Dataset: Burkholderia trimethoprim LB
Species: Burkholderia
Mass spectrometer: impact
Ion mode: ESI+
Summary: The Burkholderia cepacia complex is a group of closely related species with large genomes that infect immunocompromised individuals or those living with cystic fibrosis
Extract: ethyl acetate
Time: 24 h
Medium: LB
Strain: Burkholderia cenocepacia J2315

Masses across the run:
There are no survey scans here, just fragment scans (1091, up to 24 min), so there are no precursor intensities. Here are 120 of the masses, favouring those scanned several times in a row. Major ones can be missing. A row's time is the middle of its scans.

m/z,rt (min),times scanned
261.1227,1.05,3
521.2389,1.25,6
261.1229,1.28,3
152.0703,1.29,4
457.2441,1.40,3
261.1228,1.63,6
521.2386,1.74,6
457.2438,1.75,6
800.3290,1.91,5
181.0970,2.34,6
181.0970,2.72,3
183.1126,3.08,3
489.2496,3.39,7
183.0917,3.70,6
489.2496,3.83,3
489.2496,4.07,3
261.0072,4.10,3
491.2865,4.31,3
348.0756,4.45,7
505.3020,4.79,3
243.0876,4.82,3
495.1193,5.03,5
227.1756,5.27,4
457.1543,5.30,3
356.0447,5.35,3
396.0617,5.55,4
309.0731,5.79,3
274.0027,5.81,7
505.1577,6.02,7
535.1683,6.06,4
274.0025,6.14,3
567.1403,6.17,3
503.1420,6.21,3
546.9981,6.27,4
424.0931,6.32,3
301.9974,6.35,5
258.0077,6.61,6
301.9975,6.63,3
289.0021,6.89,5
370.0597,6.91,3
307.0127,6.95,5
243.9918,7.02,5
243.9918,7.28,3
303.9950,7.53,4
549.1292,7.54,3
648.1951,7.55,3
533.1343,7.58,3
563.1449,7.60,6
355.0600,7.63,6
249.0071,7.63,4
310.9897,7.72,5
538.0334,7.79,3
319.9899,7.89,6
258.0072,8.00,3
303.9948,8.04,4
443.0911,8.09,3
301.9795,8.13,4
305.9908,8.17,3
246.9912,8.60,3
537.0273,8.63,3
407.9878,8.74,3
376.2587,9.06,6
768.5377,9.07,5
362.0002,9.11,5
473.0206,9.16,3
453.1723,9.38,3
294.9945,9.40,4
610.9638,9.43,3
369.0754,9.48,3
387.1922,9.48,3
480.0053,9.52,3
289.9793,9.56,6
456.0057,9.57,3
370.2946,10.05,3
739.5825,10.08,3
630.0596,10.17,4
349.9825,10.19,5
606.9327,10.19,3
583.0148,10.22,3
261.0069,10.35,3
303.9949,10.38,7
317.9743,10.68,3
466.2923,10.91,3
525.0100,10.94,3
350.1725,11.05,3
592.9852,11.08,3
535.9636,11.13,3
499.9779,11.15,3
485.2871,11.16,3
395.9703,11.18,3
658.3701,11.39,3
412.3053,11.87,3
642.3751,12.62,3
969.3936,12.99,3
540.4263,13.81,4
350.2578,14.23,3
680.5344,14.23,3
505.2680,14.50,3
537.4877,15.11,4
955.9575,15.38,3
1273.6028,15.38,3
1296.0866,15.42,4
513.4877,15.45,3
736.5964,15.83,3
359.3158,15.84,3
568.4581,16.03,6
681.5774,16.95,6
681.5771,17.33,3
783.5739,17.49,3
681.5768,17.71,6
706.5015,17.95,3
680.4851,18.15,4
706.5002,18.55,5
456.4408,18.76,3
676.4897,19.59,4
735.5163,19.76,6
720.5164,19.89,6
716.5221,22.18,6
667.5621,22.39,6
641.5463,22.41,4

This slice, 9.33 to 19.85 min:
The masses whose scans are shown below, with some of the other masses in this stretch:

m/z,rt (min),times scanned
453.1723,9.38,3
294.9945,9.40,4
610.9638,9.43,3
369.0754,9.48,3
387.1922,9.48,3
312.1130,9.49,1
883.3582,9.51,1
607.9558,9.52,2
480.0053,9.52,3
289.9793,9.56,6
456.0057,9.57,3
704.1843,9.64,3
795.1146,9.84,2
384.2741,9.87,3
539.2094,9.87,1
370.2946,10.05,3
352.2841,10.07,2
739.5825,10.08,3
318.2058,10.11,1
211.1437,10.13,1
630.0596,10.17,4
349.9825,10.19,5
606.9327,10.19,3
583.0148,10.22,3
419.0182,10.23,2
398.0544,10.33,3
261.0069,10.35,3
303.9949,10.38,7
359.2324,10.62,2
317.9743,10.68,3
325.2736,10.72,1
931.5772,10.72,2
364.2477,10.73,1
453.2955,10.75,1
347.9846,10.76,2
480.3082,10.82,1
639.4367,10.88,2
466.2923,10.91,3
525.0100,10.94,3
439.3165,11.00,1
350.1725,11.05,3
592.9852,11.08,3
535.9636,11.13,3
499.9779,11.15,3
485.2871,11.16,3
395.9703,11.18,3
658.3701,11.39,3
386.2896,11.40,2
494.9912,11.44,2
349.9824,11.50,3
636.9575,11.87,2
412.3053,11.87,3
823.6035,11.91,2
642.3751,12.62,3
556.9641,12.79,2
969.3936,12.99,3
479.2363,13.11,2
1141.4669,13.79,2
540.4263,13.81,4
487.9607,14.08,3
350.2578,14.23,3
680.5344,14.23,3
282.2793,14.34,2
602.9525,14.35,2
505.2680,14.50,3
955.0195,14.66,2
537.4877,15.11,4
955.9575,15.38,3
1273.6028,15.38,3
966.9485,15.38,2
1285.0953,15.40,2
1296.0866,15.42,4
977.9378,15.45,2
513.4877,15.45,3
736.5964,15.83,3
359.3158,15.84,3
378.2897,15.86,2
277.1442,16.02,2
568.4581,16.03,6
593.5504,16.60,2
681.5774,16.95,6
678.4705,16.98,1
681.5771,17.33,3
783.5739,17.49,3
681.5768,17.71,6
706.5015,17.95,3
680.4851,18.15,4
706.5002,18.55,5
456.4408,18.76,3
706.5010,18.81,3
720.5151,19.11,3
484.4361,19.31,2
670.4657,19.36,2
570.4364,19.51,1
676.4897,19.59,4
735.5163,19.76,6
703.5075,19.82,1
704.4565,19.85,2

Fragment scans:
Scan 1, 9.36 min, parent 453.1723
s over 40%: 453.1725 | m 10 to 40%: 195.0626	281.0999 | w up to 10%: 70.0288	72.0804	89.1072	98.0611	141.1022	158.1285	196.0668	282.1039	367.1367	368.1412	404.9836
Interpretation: Likely formula C20H30O10 ([M+Na]+, ion C20H30NaO10+). A better scan would help confirm this. Confidence 0.82.
Structure candidates for C20H30O10 [M+Na]+, most likely first: CC1CC(=O)OC(C)CC(=O)OC(C)CC(=O)OC(C)CC(=O)OC(C)CC(=O)O1 39%; CCC1OC(=O)C(CC)OC(=O)C(CC)OC(=O)C(CC)OC(=O)C(CC)OC1=O 3%; COCOC1C=CC(=O)OC(C)CC(=O)OC(C)C(OCOC)C=CC(=O)OC1C 3%; something else 55%
Annotated peaks: 195.0626 = C8H12NaO4+; 281.0999 = C12H18NaO6+; 453.1725 = C20H30NaO10+ precursor

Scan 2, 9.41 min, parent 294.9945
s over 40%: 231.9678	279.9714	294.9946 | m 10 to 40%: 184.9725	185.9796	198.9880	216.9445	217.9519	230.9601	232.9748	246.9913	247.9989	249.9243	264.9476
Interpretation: Reads as inorganic or metal-containing ion. Confidence 0.80.

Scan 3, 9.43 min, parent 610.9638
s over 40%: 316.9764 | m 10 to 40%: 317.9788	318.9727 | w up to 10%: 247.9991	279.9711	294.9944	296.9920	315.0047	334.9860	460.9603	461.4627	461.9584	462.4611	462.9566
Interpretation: Reads as inorganic or metal-containing ion. Confidence 0.80.

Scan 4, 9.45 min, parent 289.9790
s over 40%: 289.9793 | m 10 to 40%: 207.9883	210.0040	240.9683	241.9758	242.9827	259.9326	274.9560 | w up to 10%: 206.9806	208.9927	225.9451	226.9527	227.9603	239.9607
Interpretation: Reads as inorganic or metal-containing ion. Confidence 0.80.

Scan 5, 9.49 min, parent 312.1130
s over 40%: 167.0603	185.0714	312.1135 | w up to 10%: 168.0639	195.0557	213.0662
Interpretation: Likely formula C20H13N3O ([M+H]+, ion C20H14N3O+). Confidence 0.99.
Structure candidates for C20H13N3O [M+H]+, most likely first: (1H-Indol-3-yl)(9H-pyrido[3,4-b]indol-1-yl)methanone, O=C(c1c[nH]c2ccccc12)c1nccc2c1[nH]c1ccccc12 50%; Marinoquinoline F, O=C(c1c[nH]c2ccccc12)c1nc2ccccc2c2cc[nH]c12 12%; something else 38%
Annotated peaks: 167.0603 = C11H7N2+; 185.0714 = C11H9N2O+; 195.0557 = C12H7N2O+; 312.1135 = C20H14N3O+ precursor

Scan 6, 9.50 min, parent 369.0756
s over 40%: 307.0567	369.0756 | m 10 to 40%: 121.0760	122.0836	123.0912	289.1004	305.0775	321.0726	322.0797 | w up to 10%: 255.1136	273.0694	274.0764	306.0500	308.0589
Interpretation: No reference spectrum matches. Formula candidates: C15H17N2O7S+, score 0.48. Neutral losses: CH4S to 321.0726. Fragments with one fitting formula: 123.0912 C7H11N2+, 121.0760 C7H9N2+.

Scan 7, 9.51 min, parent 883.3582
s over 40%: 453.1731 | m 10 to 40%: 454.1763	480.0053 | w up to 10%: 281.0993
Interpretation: Ion formula probably C40H60NaO20+. This ion alone may not settle the call. Confidence 0.64.
Annotated peaks: 281.0993 = C12H18NaO6+

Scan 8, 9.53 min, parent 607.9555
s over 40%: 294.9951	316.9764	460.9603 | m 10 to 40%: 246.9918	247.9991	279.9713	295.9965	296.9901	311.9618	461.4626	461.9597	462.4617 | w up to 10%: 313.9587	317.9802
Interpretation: Reads as inorganic or metal-containing ion. Confidence 0.80.

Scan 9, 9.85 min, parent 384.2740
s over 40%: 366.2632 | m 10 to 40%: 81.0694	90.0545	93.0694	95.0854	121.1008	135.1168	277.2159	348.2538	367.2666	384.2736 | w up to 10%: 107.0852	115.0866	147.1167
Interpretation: Likely formula C21H37NO5 ([M+H]+, ion C21H38NO5+). Confidence 0.90.
Annotated peaks: 81.0694 = C6H9+; 90.0545 = C3H8NO2+; 93.0694 = C7H9+; 95.0854 = C7H11+; 107.0852 = C8H11+; 121.1008 = C9H13+; 135.1168 = C10H15+; 147.1167 = C11H15+; 277.2159 = C18H29O2+; 348.2538 = C21H34NO3+ loss of 2 H2O; 366.2632 = C21H36NO4+ loss of H2O; 384.2736 = C21H38NO5+ precursor

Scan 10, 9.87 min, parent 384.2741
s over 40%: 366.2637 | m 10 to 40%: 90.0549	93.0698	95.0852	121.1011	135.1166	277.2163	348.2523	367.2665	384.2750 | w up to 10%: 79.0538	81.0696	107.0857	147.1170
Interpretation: Likely formula C21H37NO5 ([M+H]+, ion C21H38NO5+). Confidence 0.91.
Annotated peaks: 79.0538 = C6H7+; 81.0696 = C6H9+; 90.0549 = C3H8NO2+; 93.0698 = C7H9+; 95.0852 = C7H11+; 107.0857 = C8H11+; 121.1011 = C9H13+; 135.1166 = C10H15+; 147.1170 = C11H15+; 277.2163 = C18H29O2+; 348.2523 = C21H34NO3+ loss of 2 H2O; 366.2637 = C21H36NO4+ loss of H2O; 384.2750 = C21H38NO5+ precursor

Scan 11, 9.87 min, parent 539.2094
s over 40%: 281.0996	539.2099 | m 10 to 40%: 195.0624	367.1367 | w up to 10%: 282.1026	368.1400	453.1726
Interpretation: The ion is C24H36NaO12+. Confidence 1.00.
Annotated peaks: 195.0624 = C8H12NaO4+; 281.0996 = C12H18NaO6+; 453.1726 = C20H30NaO10+ loss of C4H6O2; 539.2099 = C24H36NaO12+ precursor

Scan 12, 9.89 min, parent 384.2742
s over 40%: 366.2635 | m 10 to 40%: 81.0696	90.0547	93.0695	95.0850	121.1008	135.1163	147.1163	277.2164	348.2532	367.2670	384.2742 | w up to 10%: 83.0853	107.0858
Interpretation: Likely formula C21H37NO5 ([M+H]+, ion C21H38NO5+). Confidence 0.91.
Annotated peaks: 81.0696 = C6H9+; 83.0853 = C6H11+; 90.0547 = C3H8NO2+; 93.0695 = C7H9+; 95.0850 = C7H11+; 107.0858 = C8H11+; 121.1008 = C9H13+; 135.1163 = C10H15+; 147.1163 = C11H15+; 277.2164 = C18H29O2+; 348.2532 = C21H34NO3+ loss of 2 H2O; 366.2635 = C21H36NO4+ loss of H2O; 384.2742 = C21H38NO5+ precursor

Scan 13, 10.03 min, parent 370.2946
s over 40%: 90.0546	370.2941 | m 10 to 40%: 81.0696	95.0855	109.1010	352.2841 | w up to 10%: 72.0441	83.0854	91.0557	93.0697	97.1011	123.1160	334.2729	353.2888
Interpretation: The ion is C21H40NO4+. Confidence 1.00.
Annotated peaks: 72.0441 = C3H6NO+; 81.0696 = C6H9+; 83.0854 = C6H11+; 90.0546 = C3H8NO2+; 93.0697 = C7H9+; 95.0855 = C7H11+; 97.1011 = C7H13+; 109.1010 = C8H13+; 123.1160 = C9H15+; 334.2729 = C21H36NO2+ loss of 2 H2O; 352.2841 = C21H38NO3+ loss of H2O; 370.2941 = C21H40NO4+ precursor

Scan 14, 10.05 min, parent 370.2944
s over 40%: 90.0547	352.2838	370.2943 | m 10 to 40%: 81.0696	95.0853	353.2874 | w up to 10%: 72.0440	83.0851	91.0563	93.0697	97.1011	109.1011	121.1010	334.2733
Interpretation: The ion is C21H40NO4+. Confidence 1.00.
Annotated peaks: 72.0440 = C3H6NO+; 81.0696 = C6H9+; 83.0851 = C6H11+; 90.0547 = C3H8NO2+; 93.0697 = C7H9+; 95.0853 = C7H11+; 97.1011 = C7H13+; 109.1011 = C8H13+; 121.1010 = C9H13+; 334.2733 = C21H36NO2+ loss of 2 H2O; 352.2838 = C21H38NO3+ loss of H2O; 370.2943 = C21H40NO4+ precursor

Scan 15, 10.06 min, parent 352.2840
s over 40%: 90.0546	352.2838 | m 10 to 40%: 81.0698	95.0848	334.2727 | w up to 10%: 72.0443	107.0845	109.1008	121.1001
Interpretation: The ion is C21H38NO3+. Confidence 1.00.
Annotated peaks: 72.0443 = C3H6NO+; 81.0698 = C6H9+; 90.0546 = C3H8NO2+; 95.0848 = C7H11+; 107.0845 = C8H11+; 109.1008 = C8H13+; 121.1001 = C9H13+; 334.2727 = C21H36NO2+ loss of H2O; 352.2838 = C21H38NO3+ precursor

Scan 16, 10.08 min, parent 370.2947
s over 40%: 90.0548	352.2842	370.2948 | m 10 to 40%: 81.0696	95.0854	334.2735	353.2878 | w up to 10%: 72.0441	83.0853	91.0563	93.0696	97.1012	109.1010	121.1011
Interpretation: The ion is C21H40NO4+. Confidence 1.00.
Annotated peaks: 72.0441 = C3H6NO+; 81.0696 = C6H9+; 83.0853 = C6H11+; 90.0548 = C3H8NO2+; 93.0696 = C7H9+; 95.0854 = C7H11+; 97.1012 = C7H13+; 109.1010 = C8H13+; 121.1011 = C9H13+; 334.2735 = C21H36NO2+ loss of 2 H2O; 352.2842 = C21H38NO3+ loss of H2O; 370.2948 = C21H40NO4+ precursor

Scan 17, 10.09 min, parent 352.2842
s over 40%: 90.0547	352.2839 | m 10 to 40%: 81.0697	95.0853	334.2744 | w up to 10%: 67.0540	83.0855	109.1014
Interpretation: The ion is C21H38NO3+. Confidence 1.00.
Annotated peaks: 67.0540 = C5H7+; 81.0697 = C6H9+; 83.0855 = C6H11+; 90.0547 = C3H8NO2+; 95.0853 = C7H11+; 109.1014 = C8H13+; 334.2744 = C21H36NO2+ loss of H2O; 352.2839 = C21H38NO3+ precursor

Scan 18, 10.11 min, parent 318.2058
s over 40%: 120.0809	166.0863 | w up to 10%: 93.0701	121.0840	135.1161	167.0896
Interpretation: The ion is C19H28NO3+. Confidence 1.00. Class: Carboxylic acids and derivatives.
Annotated peaks: 93.0701 = C7H9+; 120.0809 = C8H10N+; 135.1161 = C10H15+; 166.0863 = C9H12NO2+

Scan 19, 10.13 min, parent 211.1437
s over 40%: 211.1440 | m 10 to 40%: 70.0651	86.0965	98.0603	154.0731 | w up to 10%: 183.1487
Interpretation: Tentative: Cyclo(proline-leucine) (C11H18N2O2, [M+H]+), CC(C)CC1NC(=O)C2CCCN2C1=O, or a close isomer.
Annotated peaks: 70.0651 = C4H8N+; 86.0965 = C5H12N+; 98.0603 = C5H8NO+; 154.0731 = C7H10N2O2+•; 183.1487 = C10H19N2O+ loss of CO; 211.1440 = C11H19N2O2+ precursor

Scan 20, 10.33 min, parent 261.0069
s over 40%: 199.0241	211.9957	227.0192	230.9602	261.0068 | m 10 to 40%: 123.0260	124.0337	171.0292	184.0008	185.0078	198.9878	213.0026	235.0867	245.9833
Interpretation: The ion is C10H13O2S3+. Confidence 1.00. Class: Organooxygen compounds.
Annotated peaks: 123.0260 = C7H7S+; 124.0337 = C7H8S+•; 171.0292 = C8H11S2+ loss of C2H2O2S; 184.0008 = C8H8OS2+•; 185.0078 = C8H9OS2+ loss of C2H4OS; 198.9878 = C8H7O2S2+ loss of C2H6S; 199.0241 = C9H11OS2+ loss of CH2OS; 211.9957 = C9H8O2S2+•; 213.0026 = C9H9O2S2+ loss of CH4S; 227.0192 = C10H11O2S2+ loss of H2S; 230.9602 = C8H7O2S3+ loss of C2H6; 245.9833 = C9H10O2S3+•; 261.0068 = C10H13O2S3+ precursor

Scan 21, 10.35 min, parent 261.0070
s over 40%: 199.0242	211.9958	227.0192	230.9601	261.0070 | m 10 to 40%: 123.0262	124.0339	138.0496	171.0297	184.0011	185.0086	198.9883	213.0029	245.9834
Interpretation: The ion is C10H13O2S3+. Confidence 1.00. Class: Organooxygen compounds.
Annotated peaks: 123.0262 = C7H7S+; 124.0339 = C7H8S+•; 138.0496 = C8H10S+•; 171.0297 = C8H11S2+ loss of C2H2O2S; 184.0011 = C8H8OS2+•; 185.0086 = C8H9OS2+ loss of C2H4OS; 198.9883 = C8H7O2S2+ loss of C2H6S; 199.0242 = C9H11OS2+ loss of CH2OS; 211.9958 = C9H8O2S2+•; 213.0029 = C9H9O2S2+ loss of CH4S; 227.0192 = C10H11O2S2+ loss of H2S; 230.9601 = C8H7O2S3+ loss of C2H6; 245.9834 = C9H10O2S3+•; 261.0070 = C10H13O2S3+ precursor

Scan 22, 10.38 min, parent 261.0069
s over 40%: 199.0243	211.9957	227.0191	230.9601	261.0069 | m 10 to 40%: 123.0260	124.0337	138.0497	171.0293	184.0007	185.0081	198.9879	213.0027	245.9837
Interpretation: The ion is C10H13O2S3+. Confidence 1.00. Class: Organooxygen compounds.
Annotated peaks: 123.0260 = C7H7S+; 124.0337 = C7H8S+•; 138.0497 = C8H10S+•; 171.0293 = C8H11S2+ loss of C2H2O2S; 184.0007 = C8H8OS2+•; 185.0081 = C8H9OS2+ loss of C2H4OS; 198.9879 = C8H7O2S2+ loss of C2H6S; 199.0243 = C9H11OS2+ loss of CH2OS; 211.9957 = C9H8O2S2+•; 213.0027 = C9H9O2S2+ loss of CH4S; 227.0191 = C10H11O2S2+ loss of H2S; 230.9601 = C8H7O2S3+ loss of C2H6; 245.9837 = C9H10O2S3+•; 261.0069 = C10H13O2S3+ precursor

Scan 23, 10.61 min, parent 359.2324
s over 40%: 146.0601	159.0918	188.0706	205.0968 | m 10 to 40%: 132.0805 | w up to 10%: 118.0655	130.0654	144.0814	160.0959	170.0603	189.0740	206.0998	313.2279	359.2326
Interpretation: [M+H]+ of C10:0 N-Acyl Tryptophan (C21H30N2O3); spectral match. CCCCCCCCCC(=O)NC(Cc1c[nH]c2ccccc12)C(=O)O.
Annotated peaks: 118.0655 = C8H8N+ from *c1c[nH]c2ccccc12; 130.0654 = C9H8N+ indolylmethyl (quinolinium); 132.0805 = C9H10N+ from *Cc1c[nH]c2ccccc12; 144.0814 = C10H10N+; 146.0601 = C9H8NO+; 159.0918 = C10H11N2+ tryptophan immonium; 170.0603 = C11H8NO+; 188.0706 = C11H10NO2+ from *C(Cc1c[nH]c2ccccc12)C(=O)O; 205.0968 = C11H13N2O2+ from *NC(Cc1c[nH]c2ccccc12)C(=O)O; 313.2279 = C20H29N2O+ loss of CH2O2; 359.2326 = C21H31N2O3+ precursor

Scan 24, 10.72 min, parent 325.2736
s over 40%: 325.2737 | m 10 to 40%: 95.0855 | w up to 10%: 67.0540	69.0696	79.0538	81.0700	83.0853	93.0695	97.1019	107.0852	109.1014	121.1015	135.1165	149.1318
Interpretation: The ion is C20H37O3+. Confidence 0.99. Class: Glycerolipids.
Annotated peaks: 67.0540 = C5H7+; 69.0696 = C5H9+; 79.0538 = C6H7+; 81.0700 = C6H9+; 83.0853 = C6H11+; 93.0695 = C7H9+; 95.0855 = C7H11+; 97.1019 = C7H13+; 107.0852 = C8H11+; 109.1014 = C8H13+; 121.1015 = C9H13+; 135.1165 = C10H15+; 149.1318 = C11H17+; 325.2737 = C20H37O3+ precursor

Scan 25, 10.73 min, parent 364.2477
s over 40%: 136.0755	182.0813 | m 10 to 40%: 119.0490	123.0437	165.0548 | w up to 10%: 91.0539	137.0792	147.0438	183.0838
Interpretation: C21H33NO4, seen as [M+H]+. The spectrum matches N-Dodecanoyl-L-Tyrosine, CCCCCCCCCCCC(=O)NC(Cc1ccc(O)cc1)C(=O)O (MSI level 2). Branching and double-bond position are not determined by this spectrum. Belongs to Organic acids and derivatives > Carboxylic acids and derivatives.
Annotated peaks: 91.0539 = C7H7+; 119.0490 = C8H7O+; 123.0437 = C7H7O2+; 136.0755 = C8H10NO+; 147.0438 = C9H7O2+; 165.0548 = C9H9O3+; 182.0813 = C9H12NO3+

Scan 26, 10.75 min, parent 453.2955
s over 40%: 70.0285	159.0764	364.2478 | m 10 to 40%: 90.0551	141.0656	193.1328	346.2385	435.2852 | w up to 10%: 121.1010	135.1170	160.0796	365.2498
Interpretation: The ion is C24H41N2O6+. Confidence 0.94. Class: Carboxylic acids and derivatives.
Annotated peaks: 70.0285 = C3H4NO+; 90.0551 = C3H8NO2+; 121.1010 = C9H13+; 135.1170 = C10H15+; 141.0656 = C6H9N2O2+; 159.0764 = C6H11N2O3+; 193.1328 = C11H17N2O+; 346.2385 = C21H32NO3+; 364.2478 = C21H34NO4+ loss of C3H7NO2; 435.2852 = C24H39N2O5+ loss of H2O

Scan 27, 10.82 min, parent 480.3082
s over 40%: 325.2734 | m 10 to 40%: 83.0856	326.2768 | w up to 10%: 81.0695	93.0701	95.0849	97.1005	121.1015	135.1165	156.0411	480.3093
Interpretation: The ion is C23H47NO7P+. Confidence 1.00. Class: Glycerophospholipids.
Annotated peaks: 81.0695 = C6H9+; 83.0856 = C6H11+; 93.0701 = C7H9+; 95.0849 = C7H11+; 97.1005 = C7H13+; 121.1015 = C9H13+; 135.1165 = C10H15+; 156.0411 = C3H11NO4P+; 325.2734 = C20H37O3+; 480.3093 = C23H47NO7P+ precursor

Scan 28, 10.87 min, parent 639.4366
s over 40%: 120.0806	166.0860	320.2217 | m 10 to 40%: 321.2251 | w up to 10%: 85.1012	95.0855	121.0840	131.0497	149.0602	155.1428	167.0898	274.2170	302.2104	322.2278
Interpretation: The ion is C38H59N2O6+. Confidence 0.97.
Annotated peaks: 120.0806 = C8H10N+; 166.0860 = C9H12NO2+; 320.2217 = C19H30NO3+

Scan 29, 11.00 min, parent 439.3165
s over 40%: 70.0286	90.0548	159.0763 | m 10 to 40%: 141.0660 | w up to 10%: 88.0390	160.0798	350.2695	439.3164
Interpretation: Ion formula probably C24H43N2O5+. Confidence 0.60.
Annotated peaks: 70.0286 = C3H4NO+; 90.0548 = C3H8NO2+; 141.0660 = C6H9N2O2+; 159.0763 = C6H11N2O3+; 350.2695 = C21H36NO3+ loss of C3H7NO2; 439.3164 = C24H43N2O5+ precursor

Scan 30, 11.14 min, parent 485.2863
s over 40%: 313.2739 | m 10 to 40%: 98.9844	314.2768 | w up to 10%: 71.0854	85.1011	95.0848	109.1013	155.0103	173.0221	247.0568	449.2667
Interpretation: LPG 16:0, C22H45O9P, [M+H]+ (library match). The spectrum gives chain length, not branching or attachment site. (lysophosphatidylglycerol).
Annotated peaks: 109.1013 = C8H13+; 155.0103 = C3H8O5P+; 247.0568 = C6H16O8P+; 313.2739 = C19H37O3+; 449.2667 = C22H42O7P+ loss of 2 H2O

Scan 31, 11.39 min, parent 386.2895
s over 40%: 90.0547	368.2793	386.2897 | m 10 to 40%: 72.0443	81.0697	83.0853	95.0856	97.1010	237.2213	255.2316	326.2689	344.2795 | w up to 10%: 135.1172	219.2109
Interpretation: Likely formula C21H39NO5 ([M+H]+, ion C21H40NO5+). Confidence 0.97.
Annotated peaks: 72.0443 = C3H6NO+; 81.0697 = C6H9+; 83.0853 = C6H11+; 90.0547 = C3H8NO2+; 95.0856 = C7H11+; 97.1010 = C7H13+; 135.1172 = C10H15+; 219.2109 = C16H27+; 237.2213 = C16H29O+; 255.2316 = C16H31O2+; 326.2689 = C19H36NO3+ loss of C2H4O2; 344.2795 = C19H38NO4+ loss of C2H2O; 368.2793 = C21H38NO4+ loss of H2O; 386.2897 = C21H40NO5+ precursor

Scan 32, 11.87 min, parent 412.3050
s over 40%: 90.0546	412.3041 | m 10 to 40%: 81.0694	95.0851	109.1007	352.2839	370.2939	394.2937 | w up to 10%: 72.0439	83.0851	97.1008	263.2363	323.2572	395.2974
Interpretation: The ion is C23H42NO5+. Confidence 0.99. Class: Carboxylic acids and derivatives.
Annotated peaks: 72.0439 = C3H6NO+; 81.0694 = C6H9+; 83.0851 = C6H11+; 90.0546 = C3H8NO2+; 95.0851 = C7H11+; 97.1008 = C7H13+; 109.1007 = C8H13+; 263.2363 = C18H31O+; 323.2572 = C20H35O3+ loss of C3H7NO2; 352.2839 = C21H38NO3+ loss of C2H4O2; 370.2939 = C21H40NO4+ loss of C2H2O; 394.2937 = C23H40NO4+ loss of H2O; 412.3041 = C23H42NO5+ precursor

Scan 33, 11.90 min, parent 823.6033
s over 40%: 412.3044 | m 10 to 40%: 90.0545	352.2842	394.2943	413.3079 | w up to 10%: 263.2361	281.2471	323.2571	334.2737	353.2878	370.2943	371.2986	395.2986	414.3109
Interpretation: The ion is C46H83N2O10+. Confidence 0.92.
Annotated peaks: 90.0545 = C3H8NO2+; 263.2361 = C18H31O+; 323.2571 = C20H35O3+; 352.2842 = C21H38NO3+; 370.2943 = C21H40NO4+; 394.2943 = C23H40NO4+; 412.3044 = C23H42NO5+

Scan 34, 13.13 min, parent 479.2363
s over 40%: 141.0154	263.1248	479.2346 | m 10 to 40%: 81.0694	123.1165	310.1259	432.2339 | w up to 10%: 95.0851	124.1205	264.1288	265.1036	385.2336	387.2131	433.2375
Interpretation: Likely formula C22H36N2O8 ([M+Na]+, ion C22H36N2NaO8+). Confidence 0.93.
Annotated peaks: 81.0694 = C6H9+; 95.0851 = C7H11+; 123.1165 = C9H15+; 141.0154 = C4H6NaO4+; 263.1248 = C13H20NaO4+; 310.1259 = C13H21NNaO6+; 385.2336 = C19H33N2O6+ loss of C3H3NaO2; 479.2346 = C22H36N2NaO8+ precursor

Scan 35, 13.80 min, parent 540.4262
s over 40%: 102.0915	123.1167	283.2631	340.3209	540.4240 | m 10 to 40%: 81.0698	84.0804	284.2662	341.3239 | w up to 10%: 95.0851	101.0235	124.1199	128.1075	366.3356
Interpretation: The ion is C31H58NO6+. Confidence 0.99. Class: Fatty Acyls.
Annotated peaks: 81.0698 = C6H9+; 84.0804 = C5H10N+; 95.0851 = C7H11+; 102.0915 = C5H12NO+; 123.1167 = C9H15+; 128.1075 = C7H14NO+; 283.2631 = C18H35O2+; 340.3209 = C21H42NO2+; 366.3356 = C23H44NO2+; 540.4240 = C31H58NO6+ precursor

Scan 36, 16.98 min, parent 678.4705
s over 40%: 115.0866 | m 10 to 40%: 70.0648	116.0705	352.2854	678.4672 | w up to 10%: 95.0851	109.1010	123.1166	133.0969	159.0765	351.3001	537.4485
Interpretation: Ion formula probably C35H69NO9P+. A better scan would help confirm this. Some main peaks are unassigned, so the spectrum may be mixed.

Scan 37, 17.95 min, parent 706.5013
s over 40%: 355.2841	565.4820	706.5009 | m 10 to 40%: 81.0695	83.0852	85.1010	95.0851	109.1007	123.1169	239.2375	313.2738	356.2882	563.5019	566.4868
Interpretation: Ion formula probably C37H73NO9P+. Confidence 0.74. Class: Glycerophospholipids.
Annotated peaks: 81.0695 = C6H9+; 83.0852 = C6H11+; 85.1010 = C6H13+; 95.0851 = C7H11+; 109.1007 = C8H13+; 123.1169 = C9H15+; 239.2375 = C16H31O+; 313.2738 = C19H37O3+; 355.2841 = C21H39O4+; 563.5019 = C36H67O4+; 565.4820 = C35H65O5+; 706.5009 = C37H73NO9P+ precursor

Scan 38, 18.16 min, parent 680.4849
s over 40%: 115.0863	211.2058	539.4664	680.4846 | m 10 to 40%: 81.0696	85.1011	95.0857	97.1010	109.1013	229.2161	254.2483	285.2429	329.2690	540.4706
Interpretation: Tentatively the lipid PE 30:0;O (C35H70NO9P, [M+H]+). Confidence 0.93.
Annotated peaks: 81.0696 = C6H9+; 85.1011 = C6H13+; 95.0857 = C7H11+; 97.1010 = C7H13+; 109.1013 = C8H13+; 211.2058 = C14H27O+; 229.2161 = C14H29O2+; 254.2483 = C16H32NO+; 285.2429 = C17H33O3+; 329.2690 = C19H37O4+; 539.4664 = C33H63O5+; 680.4846 = C35H71NO9P+ precursor

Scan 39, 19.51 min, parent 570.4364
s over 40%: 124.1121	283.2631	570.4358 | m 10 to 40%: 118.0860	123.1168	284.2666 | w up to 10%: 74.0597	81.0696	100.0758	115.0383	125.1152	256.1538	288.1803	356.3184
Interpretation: Ion formula probably C32H60NO7+. Confidence 0.85.
Annotated peaks: 74.0597 = C3H8NO+; 81.0696 = C6H9+; 100.0758 = C5H10NO+; 115.0383 = C5H7O3+; 118.0860 = C5H12NO2+; 123.1168 = C9H15+; 124.1121 = C8H14N+; 256.1538 = C13H22NO4+; 283.2631 = C18H35O2+; 288.1803 = C14H26NO5+; 570.4358 = C32H60NO7+ precursor

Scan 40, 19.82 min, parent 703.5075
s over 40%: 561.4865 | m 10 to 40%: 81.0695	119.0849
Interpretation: Ion formula probably C38H73NO8P+. The selected precursor is its M+1 isotope peak. Confidence 0.51.

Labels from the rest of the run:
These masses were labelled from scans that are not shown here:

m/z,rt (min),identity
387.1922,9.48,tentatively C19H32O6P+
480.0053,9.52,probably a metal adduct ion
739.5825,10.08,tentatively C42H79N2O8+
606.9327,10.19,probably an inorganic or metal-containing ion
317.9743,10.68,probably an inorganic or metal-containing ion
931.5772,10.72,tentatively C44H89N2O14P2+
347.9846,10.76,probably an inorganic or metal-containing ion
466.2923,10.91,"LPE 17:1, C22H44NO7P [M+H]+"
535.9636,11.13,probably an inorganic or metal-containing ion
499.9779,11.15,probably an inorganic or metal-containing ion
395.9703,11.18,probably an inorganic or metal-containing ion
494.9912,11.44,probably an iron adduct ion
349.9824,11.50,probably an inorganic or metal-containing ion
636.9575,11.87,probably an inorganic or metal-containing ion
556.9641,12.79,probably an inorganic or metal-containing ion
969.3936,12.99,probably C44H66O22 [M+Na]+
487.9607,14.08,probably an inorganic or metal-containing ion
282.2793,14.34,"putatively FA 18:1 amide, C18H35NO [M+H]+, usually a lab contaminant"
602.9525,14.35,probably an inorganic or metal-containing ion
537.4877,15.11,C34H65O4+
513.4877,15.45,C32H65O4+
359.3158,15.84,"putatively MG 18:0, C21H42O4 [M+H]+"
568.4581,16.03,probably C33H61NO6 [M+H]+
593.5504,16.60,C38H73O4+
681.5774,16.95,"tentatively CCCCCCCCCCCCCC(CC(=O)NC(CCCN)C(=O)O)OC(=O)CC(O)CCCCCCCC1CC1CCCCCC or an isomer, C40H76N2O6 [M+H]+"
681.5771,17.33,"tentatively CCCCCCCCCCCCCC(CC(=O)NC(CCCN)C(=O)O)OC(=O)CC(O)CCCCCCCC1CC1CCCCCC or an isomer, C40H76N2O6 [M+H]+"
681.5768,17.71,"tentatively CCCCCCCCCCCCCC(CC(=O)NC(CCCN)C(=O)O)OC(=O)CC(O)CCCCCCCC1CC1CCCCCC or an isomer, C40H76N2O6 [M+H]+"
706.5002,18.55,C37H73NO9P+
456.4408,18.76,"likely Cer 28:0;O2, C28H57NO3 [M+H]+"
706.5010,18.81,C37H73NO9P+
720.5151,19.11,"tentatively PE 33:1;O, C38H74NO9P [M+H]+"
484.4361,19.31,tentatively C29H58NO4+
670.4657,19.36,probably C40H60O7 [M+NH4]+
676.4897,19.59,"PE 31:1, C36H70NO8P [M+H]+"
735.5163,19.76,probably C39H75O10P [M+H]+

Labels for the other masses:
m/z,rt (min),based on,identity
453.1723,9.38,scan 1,probably C20H30O10 [M+Na]+
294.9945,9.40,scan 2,probably an inorganic or metal-containing ion
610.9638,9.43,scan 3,probably an inorganic or metal-containing ion
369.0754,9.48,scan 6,no label
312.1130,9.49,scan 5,probably C20H13N3O [M+H]+
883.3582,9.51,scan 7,tentatively C40H60NaO20+
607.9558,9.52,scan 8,probably an inorganic or metal-containing ion
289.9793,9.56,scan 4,probably an inorganic or metal-containing ion
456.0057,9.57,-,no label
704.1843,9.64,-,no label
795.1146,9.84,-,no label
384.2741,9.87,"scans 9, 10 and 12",probably C21H37NO5 [M+H]+
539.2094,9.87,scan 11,C24H36NaO12+
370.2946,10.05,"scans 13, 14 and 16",C21H40NO4+
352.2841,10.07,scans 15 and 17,C21H38NO3+
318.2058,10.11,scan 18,C19H28NO3+
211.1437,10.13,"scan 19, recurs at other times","tentatively Cyclo(proline-leucine) or an isomer, C11H18N2O2 [M+H]+ (perhaps background, or a peak's tail)"
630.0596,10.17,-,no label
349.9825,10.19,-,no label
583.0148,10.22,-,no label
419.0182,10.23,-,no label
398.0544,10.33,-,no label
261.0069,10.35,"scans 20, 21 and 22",C10H13O2S3+
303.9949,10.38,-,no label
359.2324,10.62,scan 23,"putatively C10:0 N-Acyl Tryptophan, C21H30N2O3 [M+H]+"
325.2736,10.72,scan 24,C20H37O3+
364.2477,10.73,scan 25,"putatively N-Dodecanoyl-L-Tyrosine or an isomer, C21H33NO4 [M+H]+"
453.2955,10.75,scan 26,C24H41N2O6+
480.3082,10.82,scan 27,C23H47NO7P+
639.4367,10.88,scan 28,C38H59N2O6+
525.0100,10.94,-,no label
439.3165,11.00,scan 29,tentatively C24H43N2O5+
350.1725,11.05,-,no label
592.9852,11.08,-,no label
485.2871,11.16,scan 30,"putatively LPG 16:0, C22H45O9P [M+H]+"
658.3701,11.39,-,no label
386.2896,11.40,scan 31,probably C21H39NO5 [M+H]+
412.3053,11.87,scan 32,C23H42NO5+
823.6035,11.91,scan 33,C46H83N2O10+
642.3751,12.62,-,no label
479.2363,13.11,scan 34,probably C22H36N2O8 [M+Na]+
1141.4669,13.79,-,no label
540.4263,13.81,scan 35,C31H58NO6+
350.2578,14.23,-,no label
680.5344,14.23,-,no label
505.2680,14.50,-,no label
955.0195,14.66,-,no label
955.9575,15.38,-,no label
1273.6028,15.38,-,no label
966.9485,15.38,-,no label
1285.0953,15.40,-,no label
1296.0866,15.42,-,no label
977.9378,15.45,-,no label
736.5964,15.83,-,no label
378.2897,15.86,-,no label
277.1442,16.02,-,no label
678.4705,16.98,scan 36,tentatively C35H69NO9P+ (the spectrum may be mixed)
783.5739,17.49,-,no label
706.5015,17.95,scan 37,tentatively C37H73NO9P+
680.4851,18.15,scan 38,"tentatively PE 30:0;O, C35H70NO9P [M+H]+"
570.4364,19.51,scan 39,tentatively C32H60NO7+
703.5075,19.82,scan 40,perhaps an isotope peak of C38H73NO8P+
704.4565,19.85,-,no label